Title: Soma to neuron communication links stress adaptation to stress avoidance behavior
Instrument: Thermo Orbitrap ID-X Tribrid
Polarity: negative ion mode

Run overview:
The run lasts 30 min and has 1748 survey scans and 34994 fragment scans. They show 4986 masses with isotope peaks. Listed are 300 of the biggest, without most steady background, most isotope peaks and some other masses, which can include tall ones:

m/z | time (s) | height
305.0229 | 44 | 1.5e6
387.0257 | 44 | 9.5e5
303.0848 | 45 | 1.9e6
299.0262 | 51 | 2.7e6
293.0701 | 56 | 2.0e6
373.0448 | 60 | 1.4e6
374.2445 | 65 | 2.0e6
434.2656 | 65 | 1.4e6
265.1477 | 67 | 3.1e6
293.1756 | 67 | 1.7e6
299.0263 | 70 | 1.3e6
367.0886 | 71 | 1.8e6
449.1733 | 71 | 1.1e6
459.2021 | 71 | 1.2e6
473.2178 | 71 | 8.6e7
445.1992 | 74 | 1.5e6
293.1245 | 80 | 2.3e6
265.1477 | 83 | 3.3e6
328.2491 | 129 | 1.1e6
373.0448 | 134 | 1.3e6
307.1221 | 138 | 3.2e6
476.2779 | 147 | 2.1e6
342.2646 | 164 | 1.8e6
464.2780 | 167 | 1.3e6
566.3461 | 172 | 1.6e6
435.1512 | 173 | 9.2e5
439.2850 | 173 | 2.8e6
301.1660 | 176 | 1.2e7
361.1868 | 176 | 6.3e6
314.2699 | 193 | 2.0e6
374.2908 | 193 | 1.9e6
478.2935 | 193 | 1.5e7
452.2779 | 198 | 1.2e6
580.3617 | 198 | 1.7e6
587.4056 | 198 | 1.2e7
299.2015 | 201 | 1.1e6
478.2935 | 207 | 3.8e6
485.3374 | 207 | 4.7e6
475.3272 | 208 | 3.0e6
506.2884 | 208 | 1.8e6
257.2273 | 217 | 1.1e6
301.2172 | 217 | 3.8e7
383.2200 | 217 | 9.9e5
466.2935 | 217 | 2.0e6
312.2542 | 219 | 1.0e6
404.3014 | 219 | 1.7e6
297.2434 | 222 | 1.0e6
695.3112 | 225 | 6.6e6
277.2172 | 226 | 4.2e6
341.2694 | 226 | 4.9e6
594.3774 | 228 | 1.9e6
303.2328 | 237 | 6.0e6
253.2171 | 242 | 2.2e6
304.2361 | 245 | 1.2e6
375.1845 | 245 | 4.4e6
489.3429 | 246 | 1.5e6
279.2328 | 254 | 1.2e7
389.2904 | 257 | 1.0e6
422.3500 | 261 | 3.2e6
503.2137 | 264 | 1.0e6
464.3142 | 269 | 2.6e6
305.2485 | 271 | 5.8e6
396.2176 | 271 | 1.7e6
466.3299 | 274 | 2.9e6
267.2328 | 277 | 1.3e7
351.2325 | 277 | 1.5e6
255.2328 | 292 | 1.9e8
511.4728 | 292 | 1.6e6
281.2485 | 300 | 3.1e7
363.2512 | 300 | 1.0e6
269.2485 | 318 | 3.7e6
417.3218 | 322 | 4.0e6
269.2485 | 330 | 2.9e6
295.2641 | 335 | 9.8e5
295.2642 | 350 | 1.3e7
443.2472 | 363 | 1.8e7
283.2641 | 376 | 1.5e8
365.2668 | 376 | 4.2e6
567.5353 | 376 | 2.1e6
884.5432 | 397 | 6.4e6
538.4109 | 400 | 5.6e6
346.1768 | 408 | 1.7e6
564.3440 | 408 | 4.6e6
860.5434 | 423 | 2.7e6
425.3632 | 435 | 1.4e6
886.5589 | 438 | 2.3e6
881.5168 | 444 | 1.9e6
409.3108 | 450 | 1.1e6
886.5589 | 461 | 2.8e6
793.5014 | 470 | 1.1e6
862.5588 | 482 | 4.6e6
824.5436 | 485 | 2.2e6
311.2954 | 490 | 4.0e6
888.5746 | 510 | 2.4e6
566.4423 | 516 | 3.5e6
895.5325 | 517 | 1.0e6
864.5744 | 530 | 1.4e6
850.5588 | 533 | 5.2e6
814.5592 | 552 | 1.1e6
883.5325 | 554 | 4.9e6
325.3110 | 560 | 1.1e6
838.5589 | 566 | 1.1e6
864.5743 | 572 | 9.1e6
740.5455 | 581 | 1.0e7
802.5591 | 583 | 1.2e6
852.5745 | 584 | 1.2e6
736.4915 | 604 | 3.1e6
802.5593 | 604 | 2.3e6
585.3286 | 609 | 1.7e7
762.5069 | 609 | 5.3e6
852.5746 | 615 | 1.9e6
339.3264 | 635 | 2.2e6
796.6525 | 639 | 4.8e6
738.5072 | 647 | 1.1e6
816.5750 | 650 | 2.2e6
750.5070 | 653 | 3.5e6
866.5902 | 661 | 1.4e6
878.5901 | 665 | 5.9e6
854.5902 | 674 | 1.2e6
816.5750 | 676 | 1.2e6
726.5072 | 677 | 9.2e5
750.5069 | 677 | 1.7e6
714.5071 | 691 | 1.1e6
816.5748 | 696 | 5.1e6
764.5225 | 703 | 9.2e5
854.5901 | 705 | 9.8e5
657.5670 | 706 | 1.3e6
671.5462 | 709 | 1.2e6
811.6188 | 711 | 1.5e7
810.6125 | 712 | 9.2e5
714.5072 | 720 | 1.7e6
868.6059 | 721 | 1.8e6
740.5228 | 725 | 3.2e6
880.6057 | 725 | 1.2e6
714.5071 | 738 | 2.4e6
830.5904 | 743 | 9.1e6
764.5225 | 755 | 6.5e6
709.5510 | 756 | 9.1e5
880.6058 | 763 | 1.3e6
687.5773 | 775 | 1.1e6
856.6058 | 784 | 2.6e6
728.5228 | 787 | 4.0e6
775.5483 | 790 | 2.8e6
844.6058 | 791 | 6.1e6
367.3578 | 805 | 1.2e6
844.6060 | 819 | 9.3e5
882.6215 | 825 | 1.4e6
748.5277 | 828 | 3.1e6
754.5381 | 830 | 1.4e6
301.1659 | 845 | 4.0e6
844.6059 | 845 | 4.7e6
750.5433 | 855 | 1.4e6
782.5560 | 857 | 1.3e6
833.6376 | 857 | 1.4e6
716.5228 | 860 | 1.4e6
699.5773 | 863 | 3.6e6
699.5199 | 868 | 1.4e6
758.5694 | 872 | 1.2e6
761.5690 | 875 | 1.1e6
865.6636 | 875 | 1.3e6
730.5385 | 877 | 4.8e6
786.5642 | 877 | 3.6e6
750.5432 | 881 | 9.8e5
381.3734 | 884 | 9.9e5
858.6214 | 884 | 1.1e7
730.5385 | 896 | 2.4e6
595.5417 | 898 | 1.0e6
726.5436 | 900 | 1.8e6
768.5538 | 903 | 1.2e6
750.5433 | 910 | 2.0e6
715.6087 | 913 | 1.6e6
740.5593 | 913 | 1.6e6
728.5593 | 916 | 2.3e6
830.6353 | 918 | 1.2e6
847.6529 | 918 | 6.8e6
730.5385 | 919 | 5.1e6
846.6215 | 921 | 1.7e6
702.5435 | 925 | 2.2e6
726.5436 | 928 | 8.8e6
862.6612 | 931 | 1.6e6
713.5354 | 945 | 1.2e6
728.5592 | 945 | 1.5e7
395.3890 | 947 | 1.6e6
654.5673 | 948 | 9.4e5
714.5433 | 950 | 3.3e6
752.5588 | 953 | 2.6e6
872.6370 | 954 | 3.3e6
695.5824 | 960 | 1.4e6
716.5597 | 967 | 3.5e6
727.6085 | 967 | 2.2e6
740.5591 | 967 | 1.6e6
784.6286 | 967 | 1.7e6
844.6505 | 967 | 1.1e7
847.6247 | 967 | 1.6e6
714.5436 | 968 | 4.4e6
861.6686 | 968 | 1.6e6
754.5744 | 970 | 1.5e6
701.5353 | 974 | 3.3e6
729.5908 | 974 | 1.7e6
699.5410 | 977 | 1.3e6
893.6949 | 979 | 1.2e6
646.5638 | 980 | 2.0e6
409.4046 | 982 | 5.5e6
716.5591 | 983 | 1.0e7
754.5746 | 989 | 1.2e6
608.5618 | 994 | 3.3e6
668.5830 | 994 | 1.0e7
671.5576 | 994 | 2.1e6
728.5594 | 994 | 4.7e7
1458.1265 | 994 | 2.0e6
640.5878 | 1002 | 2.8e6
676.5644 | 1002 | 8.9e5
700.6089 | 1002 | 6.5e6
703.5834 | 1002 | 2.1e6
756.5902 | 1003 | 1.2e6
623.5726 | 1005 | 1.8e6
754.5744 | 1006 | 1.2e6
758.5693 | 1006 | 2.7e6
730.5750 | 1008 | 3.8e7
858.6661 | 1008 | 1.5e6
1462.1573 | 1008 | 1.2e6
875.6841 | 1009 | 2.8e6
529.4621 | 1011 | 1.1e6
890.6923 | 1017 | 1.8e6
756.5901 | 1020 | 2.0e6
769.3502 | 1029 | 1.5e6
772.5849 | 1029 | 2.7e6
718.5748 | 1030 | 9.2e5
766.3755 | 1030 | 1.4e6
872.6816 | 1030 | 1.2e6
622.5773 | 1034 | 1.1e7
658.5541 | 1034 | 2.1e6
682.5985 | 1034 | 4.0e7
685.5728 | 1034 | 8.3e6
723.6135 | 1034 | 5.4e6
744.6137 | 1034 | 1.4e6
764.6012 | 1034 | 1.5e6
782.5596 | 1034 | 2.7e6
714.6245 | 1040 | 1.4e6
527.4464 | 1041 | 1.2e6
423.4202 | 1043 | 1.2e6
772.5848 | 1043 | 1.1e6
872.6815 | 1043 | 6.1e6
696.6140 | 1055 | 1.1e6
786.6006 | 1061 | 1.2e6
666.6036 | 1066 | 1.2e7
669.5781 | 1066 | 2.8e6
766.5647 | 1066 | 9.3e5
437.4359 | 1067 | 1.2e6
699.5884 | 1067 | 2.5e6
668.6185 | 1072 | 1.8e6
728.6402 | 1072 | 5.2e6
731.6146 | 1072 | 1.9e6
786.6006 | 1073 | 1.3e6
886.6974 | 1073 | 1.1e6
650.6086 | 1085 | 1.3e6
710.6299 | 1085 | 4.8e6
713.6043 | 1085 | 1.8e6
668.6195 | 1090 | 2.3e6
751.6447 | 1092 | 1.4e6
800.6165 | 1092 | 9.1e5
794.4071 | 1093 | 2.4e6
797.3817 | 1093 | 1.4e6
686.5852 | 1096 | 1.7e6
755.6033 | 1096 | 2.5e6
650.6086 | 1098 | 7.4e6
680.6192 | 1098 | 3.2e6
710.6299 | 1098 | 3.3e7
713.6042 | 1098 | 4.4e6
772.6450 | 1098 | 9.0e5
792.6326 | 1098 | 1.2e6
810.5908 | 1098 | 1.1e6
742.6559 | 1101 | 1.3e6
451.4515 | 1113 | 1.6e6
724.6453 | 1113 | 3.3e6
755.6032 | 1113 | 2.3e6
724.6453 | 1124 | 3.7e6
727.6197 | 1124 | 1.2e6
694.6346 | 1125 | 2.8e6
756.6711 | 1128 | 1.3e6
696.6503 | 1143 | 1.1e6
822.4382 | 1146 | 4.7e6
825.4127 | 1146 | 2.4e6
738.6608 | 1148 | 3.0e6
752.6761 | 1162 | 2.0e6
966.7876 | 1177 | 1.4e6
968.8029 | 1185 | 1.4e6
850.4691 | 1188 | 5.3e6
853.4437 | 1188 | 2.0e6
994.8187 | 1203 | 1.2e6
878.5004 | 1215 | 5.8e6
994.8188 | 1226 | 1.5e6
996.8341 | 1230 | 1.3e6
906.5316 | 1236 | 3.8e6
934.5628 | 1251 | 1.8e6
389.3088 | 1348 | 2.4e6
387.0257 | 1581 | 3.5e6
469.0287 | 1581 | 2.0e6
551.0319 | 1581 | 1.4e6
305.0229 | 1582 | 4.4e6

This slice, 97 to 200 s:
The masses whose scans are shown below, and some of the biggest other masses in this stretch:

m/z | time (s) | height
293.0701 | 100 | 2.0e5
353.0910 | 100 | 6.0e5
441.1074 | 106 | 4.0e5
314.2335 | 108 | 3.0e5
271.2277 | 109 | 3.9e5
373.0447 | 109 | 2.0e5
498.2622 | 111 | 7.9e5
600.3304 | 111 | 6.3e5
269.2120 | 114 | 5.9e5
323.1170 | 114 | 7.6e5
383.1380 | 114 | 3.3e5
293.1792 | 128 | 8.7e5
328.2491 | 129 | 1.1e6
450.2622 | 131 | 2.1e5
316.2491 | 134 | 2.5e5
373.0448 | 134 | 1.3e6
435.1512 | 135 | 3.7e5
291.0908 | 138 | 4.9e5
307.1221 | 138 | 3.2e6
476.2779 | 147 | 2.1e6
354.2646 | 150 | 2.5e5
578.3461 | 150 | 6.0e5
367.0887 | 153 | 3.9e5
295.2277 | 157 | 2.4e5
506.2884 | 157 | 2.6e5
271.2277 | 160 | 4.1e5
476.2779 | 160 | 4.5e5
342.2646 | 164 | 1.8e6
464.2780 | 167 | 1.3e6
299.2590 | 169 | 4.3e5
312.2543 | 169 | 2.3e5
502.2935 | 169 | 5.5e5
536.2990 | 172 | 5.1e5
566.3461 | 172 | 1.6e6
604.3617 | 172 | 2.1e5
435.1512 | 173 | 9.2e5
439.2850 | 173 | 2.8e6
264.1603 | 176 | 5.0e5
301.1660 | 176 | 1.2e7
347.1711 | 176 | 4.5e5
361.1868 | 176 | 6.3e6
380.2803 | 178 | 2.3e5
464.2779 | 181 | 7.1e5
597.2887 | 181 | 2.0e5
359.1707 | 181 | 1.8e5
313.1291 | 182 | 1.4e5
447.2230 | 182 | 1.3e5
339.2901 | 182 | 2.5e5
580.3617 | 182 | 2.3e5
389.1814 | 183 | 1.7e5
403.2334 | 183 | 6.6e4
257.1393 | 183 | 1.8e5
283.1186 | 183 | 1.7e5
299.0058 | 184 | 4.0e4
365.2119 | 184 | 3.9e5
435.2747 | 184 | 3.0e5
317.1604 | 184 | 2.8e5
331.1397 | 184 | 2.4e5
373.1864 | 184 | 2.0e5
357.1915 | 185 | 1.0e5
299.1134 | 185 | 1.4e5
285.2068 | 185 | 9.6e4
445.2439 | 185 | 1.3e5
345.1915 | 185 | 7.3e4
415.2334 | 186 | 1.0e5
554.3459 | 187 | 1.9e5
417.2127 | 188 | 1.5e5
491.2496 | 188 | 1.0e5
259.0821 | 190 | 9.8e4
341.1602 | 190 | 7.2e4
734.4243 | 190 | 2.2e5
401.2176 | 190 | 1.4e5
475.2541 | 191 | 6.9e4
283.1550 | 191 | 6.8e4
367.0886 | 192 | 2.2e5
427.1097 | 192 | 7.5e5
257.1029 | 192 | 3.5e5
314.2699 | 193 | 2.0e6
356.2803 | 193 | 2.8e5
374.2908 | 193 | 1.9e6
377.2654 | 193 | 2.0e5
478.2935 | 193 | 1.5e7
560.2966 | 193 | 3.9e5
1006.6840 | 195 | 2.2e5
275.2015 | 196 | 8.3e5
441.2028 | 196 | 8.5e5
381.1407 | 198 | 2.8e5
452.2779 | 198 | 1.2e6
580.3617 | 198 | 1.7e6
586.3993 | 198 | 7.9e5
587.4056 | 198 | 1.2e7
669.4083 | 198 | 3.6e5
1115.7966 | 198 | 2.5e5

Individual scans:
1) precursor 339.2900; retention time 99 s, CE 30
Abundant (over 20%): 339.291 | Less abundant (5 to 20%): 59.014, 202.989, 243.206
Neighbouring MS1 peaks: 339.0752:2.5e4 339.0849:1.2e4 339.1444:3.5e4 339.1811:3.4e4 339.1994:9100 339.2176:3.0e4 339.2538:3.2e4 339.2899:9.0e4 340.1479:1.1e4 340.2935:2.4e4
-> Tentative composition C21H39O3-. The spectrum may be mixed.

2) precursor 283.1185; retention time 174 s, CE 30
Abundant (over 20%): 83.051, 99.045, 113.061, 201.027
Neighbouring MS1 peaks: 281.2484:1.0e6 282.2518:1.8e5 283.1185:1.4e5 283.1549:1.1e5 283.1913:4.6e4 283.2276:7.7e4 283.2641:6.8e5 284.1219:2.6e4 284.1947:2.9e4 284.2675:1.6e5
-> The ion is C14H19O6-. Confidence 0.97.
Peak assignments:
- 113.061 C6H9O2-
- 99.045 C5H7O2-
- 83.051 C5H7O-

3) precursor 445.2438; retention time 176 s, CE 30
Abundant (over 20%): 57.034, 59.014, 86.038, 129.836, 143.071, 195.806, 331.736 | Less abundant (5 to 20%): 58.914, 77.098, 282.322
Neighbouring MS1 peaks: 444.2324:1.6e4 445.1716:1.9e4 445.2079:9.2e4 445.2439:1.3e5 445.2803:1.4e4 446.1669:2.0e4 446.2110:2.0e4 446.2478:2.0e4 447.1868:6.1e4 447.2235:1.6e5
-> Tentative composition C22H37O9-. This scan alone may not settle the call. Confidence 0.73.
Peak assignments:
- 143.071 C7H11O3-
- 59.014 C2H3O2-
- 57.034 C3H5O-

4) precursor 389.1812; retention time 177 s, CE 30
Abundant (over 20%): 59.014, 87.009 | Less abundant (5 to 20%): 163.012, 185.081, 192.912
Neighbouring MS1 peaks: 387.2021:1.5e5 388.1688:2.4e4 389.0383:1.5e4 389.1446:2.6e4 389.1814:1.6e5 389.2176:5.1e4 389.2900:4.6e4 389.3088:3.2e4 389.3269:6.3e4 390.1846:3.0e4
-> The ion is C18H29O9-. Confidence 0.95.
Peak assignments:
- 185.081 C9H13O4-
- 87.009 C3H3O3-
- 59.014 C2H3O2-

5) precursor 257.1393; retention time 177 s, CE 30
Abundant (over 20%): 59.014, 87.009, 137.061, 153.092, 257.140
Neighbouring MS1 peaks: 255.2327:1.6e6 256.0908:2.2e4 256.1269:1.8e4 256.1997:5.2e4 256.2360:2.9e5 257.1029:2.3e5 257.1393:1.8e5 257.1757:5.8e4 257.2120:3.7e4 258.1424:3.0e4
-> The ion is C13H21O5-. Confidence 0.97.
Peak assignments:
- 257.140 precursor
- 153.092 C9H13O2-
- 137.061 C8H9O2-
- 87.009 C3H3O3-
- 59.014 C2H3O2-

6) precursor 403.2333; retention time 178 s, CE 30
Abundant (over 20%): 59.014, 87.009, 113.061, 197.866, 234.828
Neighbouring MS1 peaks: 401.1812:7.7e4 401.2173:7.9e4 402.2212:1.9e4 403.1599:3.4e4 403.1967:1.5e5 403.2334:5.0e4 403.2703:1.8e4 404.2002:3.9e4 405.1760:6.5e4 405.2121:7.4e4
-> The ion is C20H35O8-. Confidence 0.93.
Peak assignments:
- 113.061 C6H9O2-
- 87.009 C3H3O3-
- 59.014 C2H3O2-

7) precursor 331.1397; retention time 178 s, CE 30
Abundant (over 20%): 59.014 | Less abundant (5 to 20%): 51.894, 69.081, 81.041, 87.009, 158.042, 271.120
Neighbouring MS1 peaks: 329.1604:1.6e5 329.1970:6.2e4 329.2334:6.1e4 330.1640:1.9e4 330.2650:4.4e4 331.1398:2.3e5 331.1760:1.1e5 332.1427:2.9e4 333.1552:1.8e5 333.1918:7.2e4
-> The ion is C15H23O8-. Confidence 0.99.
Peak assignments:
- 271.120 C13H19O6- loss of C2H4O2
- 87.009 C3H3O3-
- 59.014 C2H3O2-

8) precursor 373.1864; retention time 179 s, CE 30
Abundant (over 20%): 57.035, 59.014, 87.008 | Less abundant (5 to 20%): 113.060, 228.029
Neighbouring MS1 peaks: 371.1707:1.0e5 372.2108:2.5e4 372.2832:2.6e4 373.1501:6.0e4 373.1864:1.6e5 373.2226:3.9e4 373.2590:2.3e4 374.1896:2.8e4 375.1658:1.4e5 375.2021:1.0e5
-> The ion is C18H29O8-. Confidence 0.98.
Peak assignments:
- 113.060 C6H9O2-
- 87.008 C3H3O3-
- 59.014 C2H3O2-
- 57.035 C3H5O-

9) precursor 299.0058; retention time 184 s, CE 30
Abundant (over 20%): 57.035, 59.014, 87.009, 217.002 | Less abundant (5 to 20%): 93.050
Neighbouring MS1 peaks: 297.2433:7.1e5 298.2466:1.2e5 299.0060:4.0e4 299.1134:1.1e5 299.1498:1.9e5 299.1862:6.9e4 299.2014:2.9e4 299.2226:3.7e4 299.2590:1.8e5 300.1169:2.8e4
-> No confident match or formula. The spectrum may be mixed.

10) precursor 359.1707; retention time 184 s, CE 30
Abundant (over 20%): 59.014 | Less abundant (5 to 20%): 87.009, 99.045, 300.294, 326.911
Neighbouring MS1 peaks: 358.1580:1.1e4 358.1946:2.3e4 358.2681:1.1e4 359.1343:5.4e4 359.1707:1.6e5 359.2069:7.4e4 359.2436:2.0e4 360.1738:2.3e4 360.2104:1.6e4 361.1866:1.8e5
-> Tentative composition C17H27O8-. Confidence 0.86.
Peak assignments:
- 99.045 C5H7O2-
- 87.009 C3H3O3-
- 59.014 C2H3O2-

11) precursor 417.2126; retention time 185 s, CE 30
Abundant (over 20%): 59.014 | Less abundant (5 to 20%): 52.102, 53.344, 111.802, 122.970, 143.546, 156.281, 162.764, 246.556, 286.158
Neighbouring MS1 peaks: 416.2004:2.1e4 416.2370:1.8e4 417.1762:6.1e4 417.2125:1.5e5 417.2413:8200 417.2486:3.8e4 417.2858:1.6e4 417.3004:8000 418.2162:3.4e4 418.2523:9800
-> The ion is C20H33O9-. This scan alone may not settle the call. Some main peaks are unassigned, so the spectrum may be mixed. The spectrum may be mixed.

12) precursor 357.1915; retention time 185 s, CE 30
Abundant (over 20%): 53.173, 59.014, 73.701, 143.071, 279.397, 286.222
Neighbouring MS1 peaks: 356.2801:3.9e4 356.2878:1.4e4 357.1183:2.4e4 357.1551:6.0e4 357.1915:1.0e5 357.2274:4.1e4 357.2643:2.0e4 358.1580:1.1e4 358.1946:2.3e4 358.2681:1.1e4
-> The ion is C18H29O7-. Confidence 0.92. The spectrum may be mixed.
Peak assignments:
- 143.071 C7H11O3-
- 59.014 C2H3O2-

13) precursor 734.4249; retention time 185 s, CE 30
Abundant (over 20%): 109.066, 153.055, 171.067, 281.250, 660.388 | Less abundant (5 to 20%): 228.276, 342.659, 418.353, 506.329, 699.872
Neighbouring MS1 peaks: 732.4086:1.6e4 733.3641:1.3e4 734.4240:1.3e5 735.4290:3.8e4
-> Unknown.

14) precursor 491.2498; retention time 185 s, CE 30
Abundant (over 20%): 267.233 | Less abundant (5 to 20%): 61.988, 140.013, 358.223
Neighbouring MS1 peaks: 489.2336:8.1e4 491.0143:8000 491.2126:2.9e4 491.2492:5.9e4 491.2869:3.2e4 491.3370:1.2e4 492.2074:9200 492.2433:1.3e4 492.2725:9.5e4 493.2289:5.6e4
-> The ion is C23H39O11-. This scan alone may not settle the call. Confidence 0.90. The spectrum may be mixed.
Peak assignments:
- 267.233 C17H31O2-

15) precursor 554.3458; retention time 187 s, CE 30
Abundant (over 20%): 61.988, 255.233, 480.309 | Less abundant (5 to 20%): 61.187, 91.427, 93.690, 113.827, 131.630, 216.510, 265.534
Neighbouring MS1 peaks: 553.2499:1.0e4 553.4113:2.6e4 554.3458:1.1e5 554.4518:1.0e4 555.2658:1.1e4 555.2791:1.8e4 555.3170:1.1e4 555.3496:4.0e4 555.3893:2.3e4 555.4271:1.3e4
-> Tentative composition C26H53NO9P-. Confidence 0.70.
Peak assignments:
- 480.309 C23H47NO7P- loss of C3H6O2
- 255.233 C16H31O2-

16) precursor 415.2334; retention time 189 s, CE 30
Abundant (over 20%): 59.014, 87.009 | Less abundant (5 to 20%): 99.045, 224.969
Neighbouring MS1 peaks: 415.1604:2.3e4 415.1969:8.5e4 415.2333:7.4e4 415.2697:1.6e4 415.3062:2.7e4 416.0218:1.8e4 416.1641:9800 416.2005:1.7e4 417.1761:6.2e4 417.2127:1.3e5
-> Tentative composition C21H35O8-. Confidence 0.80. The spectrum may be mixed.
Peak assignments:
- 99.045 C5H7O2-
- 87.009 C3H3O3-
- 59.014 C2H3O2-

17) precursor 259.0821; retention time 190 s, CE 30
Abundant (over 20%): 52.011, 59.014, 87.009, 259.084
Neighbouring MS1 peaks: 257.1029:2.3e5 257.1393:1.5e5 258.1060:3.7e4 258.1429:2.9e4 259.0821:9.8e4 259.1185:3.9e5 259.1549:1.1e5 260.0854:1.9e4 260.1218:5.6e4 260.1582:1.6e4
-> The ion is C11H15O7-. This scan alone may not settle the call. Confidence 0.97. The spectrum may be mixed.
Peak assignments:
- 259.084 precursor
- 87.009 C3H3O3-
- 59.014 C2H3O2-

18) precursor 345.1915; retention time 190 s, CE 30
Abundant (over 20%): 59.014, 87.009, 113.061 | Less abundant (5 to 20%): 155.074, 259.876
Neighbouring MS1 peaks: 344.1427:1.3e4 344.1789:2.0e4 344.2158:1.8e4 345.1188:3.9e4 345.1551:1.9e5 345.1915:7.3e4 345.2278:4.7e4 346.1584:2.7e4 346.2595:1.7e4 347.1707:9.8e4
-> Tentative composition C17H29O7-. Confidence 0.74. The spectrum may be mixed.
Peak assignments:
- 113.061 C6H9O2-
- 87.009 C3H3O3-
- 59.014 C2H3O2-

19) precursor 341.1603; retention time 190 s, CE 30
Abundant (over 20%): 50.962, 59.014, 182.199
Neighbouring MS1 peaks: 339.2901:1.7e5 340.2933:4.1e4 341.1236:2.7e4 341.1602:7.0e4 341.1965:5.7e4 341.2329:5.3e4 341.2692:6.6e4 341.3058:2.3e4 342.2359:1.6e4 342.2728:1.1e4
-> Tentative composition C17H25O7-. The spectrum may be mixed.

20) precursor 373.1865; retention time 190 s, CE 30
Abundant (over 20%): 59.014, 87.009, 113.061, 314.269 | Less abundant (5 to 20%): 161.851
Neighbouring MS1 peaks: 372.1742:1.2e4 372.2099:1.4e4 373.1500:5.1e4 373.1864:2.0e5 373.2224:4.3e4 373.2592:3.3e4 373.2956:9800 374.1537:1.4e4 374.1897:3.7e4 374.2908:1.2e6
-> Tentative composition C18H29O8-. Confidence 0.86.
Peak assignments:
- 113.061 C6H9O2-
- 87.009 C3H3O3-
- 59.014 C2H3O2-

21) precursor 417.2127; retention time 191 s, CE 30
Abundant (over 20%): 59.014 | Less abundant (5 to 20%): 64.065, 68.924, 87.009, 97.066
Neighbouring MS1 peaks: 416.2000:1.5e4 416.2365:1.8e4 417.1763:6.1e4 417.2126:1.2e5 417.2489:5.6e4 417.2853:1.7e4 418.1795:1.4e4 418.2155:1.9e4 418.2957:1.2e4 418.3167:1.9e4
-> The ion is C20H33O9-. This scan alone may not settle the call. Confidence 0.95. The spectrum may be mixed.
Peak assignments:
- 97.066 C6H9O-
- 87.009 C3H3O3-
- 59.014 C2H3O2-

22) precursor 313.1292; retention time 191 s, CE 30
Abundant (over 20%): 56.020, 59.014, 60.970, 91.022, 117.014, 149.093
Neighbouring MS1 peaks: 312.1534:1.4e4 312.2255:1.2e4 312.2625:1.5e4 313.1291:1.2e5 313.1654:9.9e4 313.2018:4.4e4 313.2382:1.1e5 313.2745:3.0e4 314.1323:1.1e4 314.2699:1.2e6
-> Tentative composition C15H21O7-. This scan alone may not settle the call. The spectrum may be mixed.

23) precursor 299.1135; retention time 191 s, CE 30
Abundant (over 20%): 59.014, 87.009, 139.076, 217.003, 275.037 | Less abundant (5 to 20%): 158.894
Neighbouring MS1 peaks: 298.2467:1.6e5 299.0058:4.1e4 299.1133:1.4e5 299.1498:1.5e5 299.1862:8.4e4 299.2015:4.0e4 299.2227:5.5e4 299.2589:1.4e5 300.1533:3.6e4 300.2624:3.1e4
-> The ion is C14H19O7-. This scan alone may not settle the call. The spectrum may be mixed.

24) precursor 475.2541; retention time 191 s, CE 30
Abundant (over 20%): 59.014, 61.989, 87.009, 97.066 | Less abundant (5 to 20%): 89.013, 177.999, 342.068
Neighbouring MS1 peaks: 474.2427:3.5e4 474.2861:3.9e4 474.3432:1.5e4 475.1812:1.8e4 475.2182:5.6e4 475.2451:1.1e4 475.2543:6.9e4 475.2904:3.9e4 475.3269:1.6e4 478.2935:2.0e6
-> The ion is C23H39O10-. This scan alone may not settle the call. Confidence 0.94. The spectrum may be mixed.
Peak assignments:
- 97.066 C6H9O-
- 87.009 C3H3O3-
- 59.014 C2H3O2-

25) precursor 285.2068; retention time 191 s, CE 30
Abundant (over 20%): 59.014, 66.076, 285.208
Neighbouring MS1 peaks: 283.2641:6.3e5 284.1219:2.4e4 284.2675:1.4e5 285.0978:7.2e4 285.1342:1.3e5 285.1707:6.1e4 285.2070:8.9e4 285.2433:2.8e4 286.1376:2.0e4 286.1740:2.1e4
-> The ion is C16H29O4-. This scan alone may not settle the call. Confidence 0.97. The spectrum may be mixed.
Peak assignments:
- 285.208 precursor
- 59.014 C2H3O2-

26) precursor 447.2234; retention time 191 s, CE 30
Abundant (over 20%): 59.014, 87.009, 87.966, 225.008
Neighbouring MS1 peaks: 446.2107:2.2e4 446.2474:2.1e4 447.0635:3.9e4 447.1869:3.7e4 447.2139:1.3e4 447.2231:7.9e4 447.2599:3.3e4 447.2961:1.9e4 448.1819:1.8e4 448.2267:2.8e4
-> Tentative composition C21H35O10-. This scan alone may not settle the call. Some main peaks are unassigned, so the spectrum may be mixed. The spectrum may be mixed.

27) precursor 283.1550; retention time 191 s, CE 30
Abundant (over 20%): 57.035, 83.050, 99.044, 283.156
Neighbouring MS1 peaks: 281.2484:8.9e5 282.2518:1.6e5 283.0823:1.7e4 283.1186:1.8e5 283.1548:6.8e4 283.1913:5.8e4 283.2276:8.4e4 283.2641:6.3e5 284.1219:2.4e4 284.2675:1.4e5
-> The ion is C15H23O5-. Confidence 0.94.
Peak assignments:
- 283.156 precursor
- 99.044 C5H7O2-
- 83.050 C5H7O-
- 57.035 C3H5O-

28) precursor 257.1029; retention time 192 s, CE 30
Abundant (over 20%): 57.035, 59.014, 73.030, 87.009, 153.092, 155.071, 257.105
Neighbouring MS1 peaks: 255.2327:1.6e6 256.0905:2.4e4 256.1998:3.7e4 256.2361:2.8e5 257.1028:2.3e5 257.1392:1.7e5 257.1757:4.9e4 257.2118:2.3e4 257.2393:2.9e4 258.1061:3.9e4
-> The ion is C12H17O6-. Confidence 0.99.
Peak assignments:
- 257.105 precursor
- 155.071 C8H11O3-
- 153.092 C9H13O2-
- 87.009 C3H3O3-
- 73.030 C3H5O2-
- 59.014 C2H3O2-
- 57.035 C3H5O-

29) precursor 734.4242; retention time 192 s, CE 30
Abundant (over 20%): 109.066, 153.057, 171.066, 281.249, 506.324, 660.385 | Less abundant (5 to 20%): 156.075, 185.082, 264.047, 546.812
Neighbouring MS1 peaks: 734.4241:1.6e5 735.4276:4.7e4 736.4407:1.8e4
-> The ion is C36H65NO12P-. Confidence 0.97. Class: Glycerophospholipids.
Peak assignments:
- 506.324 C25H49NO7P-
- 281.249 C18H33O2-
- 185.082 C9H13O4-
- 171.066 C8H11O4-
- 153.057 C8H9O3-
- 109.066 C7H9O-

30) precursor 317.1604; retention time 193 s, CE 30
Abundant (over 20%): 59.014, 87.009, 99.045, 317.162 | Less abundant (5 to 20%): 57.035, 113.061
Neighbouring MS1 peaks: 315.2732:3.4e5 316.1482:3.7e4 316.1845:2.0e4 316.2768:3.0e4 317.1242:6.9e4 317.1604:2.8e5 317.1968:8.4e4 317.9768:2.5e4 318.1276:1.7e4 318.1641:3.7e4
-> The ion is C15H25O7-. Confidence 0.92.
Peak assignments:
- 317.162 precursor
- 113.061 C6H9O2-
- 99.045 C5H7O2-
- 87.009 C3H3O3-
- 59.014 C2H3O2-
- 57.035 C3H5O-

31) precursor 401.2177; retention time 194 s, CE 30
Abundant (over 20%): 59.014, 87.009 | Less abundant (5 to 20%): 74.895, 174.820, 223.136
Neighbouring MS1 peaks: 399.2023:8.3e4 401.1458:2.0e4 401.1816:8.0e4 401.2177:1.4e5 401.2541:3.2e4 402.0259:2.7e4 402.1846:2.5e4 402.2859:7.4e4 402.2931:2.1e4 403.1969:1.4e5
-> The ion is C20H33O8-. Confidence 1.00.
Peak assignments:
- 87.009 C3H3O3-
- 59.014 C2H3O2-

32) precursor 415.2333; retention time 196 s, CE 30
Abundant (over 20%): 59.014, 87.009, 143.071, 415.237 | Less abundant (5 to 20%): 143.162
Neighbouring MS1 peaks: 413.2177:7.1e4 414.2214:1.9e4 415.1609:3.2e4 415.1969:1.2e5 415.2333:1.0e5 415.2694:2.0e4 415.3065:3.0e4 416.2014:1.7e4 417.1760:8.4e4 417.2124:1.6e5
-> The ion is C21H35O8-. Confidence 0.98.
Peak assignments:
- 415.237 precursor
- 143.071 C7H11O3-
- 87.009 C3H3O3-
- 59.014 C2H3O2-

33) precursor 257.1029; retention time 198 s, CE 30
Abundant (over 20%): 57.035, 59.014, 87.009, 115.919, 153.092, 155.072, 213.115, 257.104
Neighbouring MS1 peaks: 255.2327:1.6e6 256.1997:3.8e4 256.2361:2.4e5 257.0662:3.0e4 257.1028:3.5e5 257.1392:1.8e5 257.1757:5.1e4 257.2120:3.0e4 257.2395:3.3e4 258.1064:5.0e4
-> The ion is C12H17O6-. Confidence 0.99.
Peak assignments:
- 257.104 precursor
- 155.072 C8H11O3-
- 153.092 C9H13O2-
- 87.009 C3H3O3-
- 59.014 C2H3O2-
- 57.035 C3H5O-

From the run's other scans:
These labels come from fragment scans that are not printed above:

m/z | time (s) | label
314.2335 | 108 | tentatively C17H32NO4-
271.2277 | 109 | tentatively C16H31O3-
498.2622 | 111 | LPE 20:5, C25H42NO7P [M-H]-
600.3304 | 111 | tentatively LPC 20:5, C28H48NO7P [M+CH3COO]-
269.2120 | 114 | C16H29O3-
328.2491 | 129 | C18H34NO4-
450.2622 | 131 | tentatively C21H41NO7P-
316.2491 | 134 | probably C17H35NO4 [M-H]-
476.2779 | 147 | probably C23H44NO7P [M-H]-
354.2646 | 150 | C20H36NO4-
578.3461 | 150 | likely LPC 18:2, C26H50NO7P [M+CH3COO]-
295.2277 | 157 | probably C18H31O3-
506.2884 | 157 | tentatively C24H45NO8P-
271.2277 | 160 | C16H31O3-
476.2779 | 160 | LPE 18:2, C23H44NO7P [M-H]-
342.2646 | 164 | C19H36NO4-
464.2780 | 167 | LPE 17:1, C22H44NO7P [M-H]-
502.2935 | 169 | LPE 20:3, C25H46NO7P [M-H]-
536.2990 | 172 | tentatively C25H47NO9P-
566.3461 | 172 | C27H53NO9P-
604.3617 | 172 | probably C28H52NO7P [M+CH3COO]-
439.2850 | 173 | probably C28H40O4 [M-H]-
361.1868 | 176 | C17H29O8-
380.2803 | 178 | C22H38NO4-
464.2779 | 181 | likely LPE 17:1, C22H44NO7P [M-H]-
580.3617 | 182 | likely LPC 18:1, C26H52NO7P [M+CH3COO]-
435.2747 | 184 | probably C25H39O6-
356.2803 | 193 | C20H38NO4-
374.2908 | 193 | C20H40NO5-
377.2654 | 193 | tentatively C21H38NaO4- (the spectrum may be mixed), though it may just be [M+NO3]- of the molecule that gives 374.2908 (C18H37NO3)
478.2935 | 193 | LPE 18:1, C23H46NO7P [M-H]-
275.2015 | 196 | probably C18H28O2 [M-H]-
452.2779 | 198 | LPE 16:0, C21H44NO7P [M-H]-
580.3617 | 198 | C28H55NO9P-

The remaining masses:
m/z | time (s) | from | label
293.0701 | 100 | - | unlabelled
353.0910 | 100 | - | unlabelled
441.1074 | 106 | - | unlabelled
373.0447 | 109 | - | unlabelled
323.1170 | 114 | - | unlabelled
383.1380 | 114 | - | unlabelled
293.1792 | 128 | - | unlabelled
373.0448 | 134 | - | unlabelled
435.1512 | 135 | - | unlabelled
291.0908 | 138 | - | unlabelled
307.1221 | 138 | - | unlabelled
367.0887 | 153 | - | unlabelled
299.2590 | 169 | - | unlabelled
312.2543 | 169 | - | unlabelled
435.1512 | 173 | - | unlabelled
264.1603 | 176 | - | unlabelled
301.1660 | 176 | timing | probably [M-H]- of the molecule that gives 361.1868 (C15H26O6)
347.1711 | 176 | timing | probably [M+HCOO]- of the molecule that gives 361.1868 (C15H26O6)
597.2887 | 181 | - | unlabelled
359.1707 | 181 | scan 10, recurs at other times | tentatively C17H27O8- (perhaps background, or a peak's tail)
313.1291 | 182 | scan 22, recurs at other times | tentatively C15H21O7- (the spectrum may be mixed) (perhaps background, or a peak's tail)
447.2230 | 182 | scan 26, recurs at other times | tentatively C21H35O10- (the spectrum may be mixed) (perhaps background, or a peak's tail)
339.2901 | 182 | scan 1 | tentatively C21H39O3- (the spectrum may be mixed)
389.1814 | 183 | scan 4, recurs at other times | C18H29O9- (perhaps background, or a peak's tail)
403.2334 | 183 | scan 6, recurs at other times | C20H35O8- (perhaps background, or a peak's tail)
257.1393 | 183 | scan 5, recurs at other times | C13H21O5- (perhaps background, or a peak's tail)
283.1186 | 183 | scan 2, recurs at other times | C14H19O6- (perhaps background, or a peak's tail)
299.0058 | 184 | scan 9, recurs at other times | unlabelled (perhaps background, or a peak's tail)
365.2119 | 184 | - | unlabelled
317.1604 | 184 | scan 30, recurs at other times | C15H25O7- (perhaps background, or a peak's tail)
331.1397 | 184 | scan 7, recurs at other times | C15H23O8- (perhaps background, or a peak's tail)
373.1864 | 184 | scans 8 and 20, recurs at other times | C18H29O8- (perhaps background, or a peak's tail)
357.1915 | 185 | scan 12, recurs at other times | C18H29O7- (the spectrum may be mixed) (perhaps background, or a peak's tail)
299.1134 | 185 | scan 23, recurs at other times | probably C14H19O7- (the spectrum may be mixed) (perhaps background, or a peak's tail)
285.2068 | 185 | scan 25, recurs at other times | probably C16H29O4- (the spectrum may be mixed) (perhaps background, or a peak's tail)
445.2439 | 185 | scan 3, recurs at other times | tentatively C22H37O9- (perhaps background, or a peak's tail)
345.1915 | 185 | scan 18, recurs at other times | tentatively C17H29O7- (the spectrum may be mixed) (perhaps background, or a peak's tail)
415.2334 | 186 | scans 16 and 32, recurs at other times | tentatively C21H35O8- (the spectrum may be mixed) (perhaps background, or a peak's tail)
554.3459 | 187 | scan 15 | tentatively C26H53NO9P-
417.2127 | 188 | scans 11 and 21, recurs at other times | probably C20H33O9- (the spectrum may be mixed) (perhaps background, or a peak's tail)
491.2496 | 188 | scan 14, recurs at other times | probably C23H39O11- (the spectrum may be mixed) (perhaps background, or a peak's tail)
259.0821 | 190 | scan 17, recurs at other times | probably C11H15O7- (the spectrum may be mixed) (perhaps background, or a peak's tail)
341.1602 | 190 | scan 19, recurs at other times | tentatively C17H25O7- (the spectrum may be mixed) (perhaps background, or a peak's tail)
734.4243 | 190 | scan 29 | C36H65NO12P-
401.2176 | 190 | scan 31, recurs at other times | C20H33O8- (perhaps background, or a peak's tail)
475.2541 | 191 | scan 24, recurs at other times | probably C23H39O10- (the spectrum may be mixed) (perhaps background, or a peak's tail)
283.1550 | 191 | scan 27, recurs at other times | C15H23O5- (perhaps background, or a peak's tail)
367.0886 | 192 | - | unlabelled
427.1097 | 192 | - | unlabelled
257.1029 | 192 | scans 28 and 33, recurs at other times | C12H17O6- (perhaps background, or a peak's tail)
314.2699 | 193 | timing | probably [M-H]- of the molecule that gives 374.2908 (C18H37NO3)
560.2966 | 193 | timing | probably [M-H+CH3COONa]- of the molecule that gives 478.2935 (LPE 18:1)
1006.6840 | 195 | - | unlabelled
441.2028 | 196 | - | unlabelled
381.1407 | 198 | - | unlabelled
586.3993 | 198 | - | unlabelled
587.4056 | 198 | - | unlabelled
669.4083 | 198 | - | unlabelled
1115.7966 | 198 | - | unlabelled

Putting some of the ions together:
- At 176 s, 3 masses probably come from one molecule, C15H26O6: 361.1868 [M+CH3COO]-, 301.1660 [M-H]- and 347.1711 [M+HCOO]-.
- At 193 s, 2 masses probably come from one molecule, LPE 18:1 (C23H46NO7P): 478.2935 [M-H]- and 560.2966 [M-H+CH3COONa]-.
- At 193 s, 2 masses probably come from one molecule, C18H37NO3: 374.2908 [M+CH3COO]- and 314.2699 [M-H]-.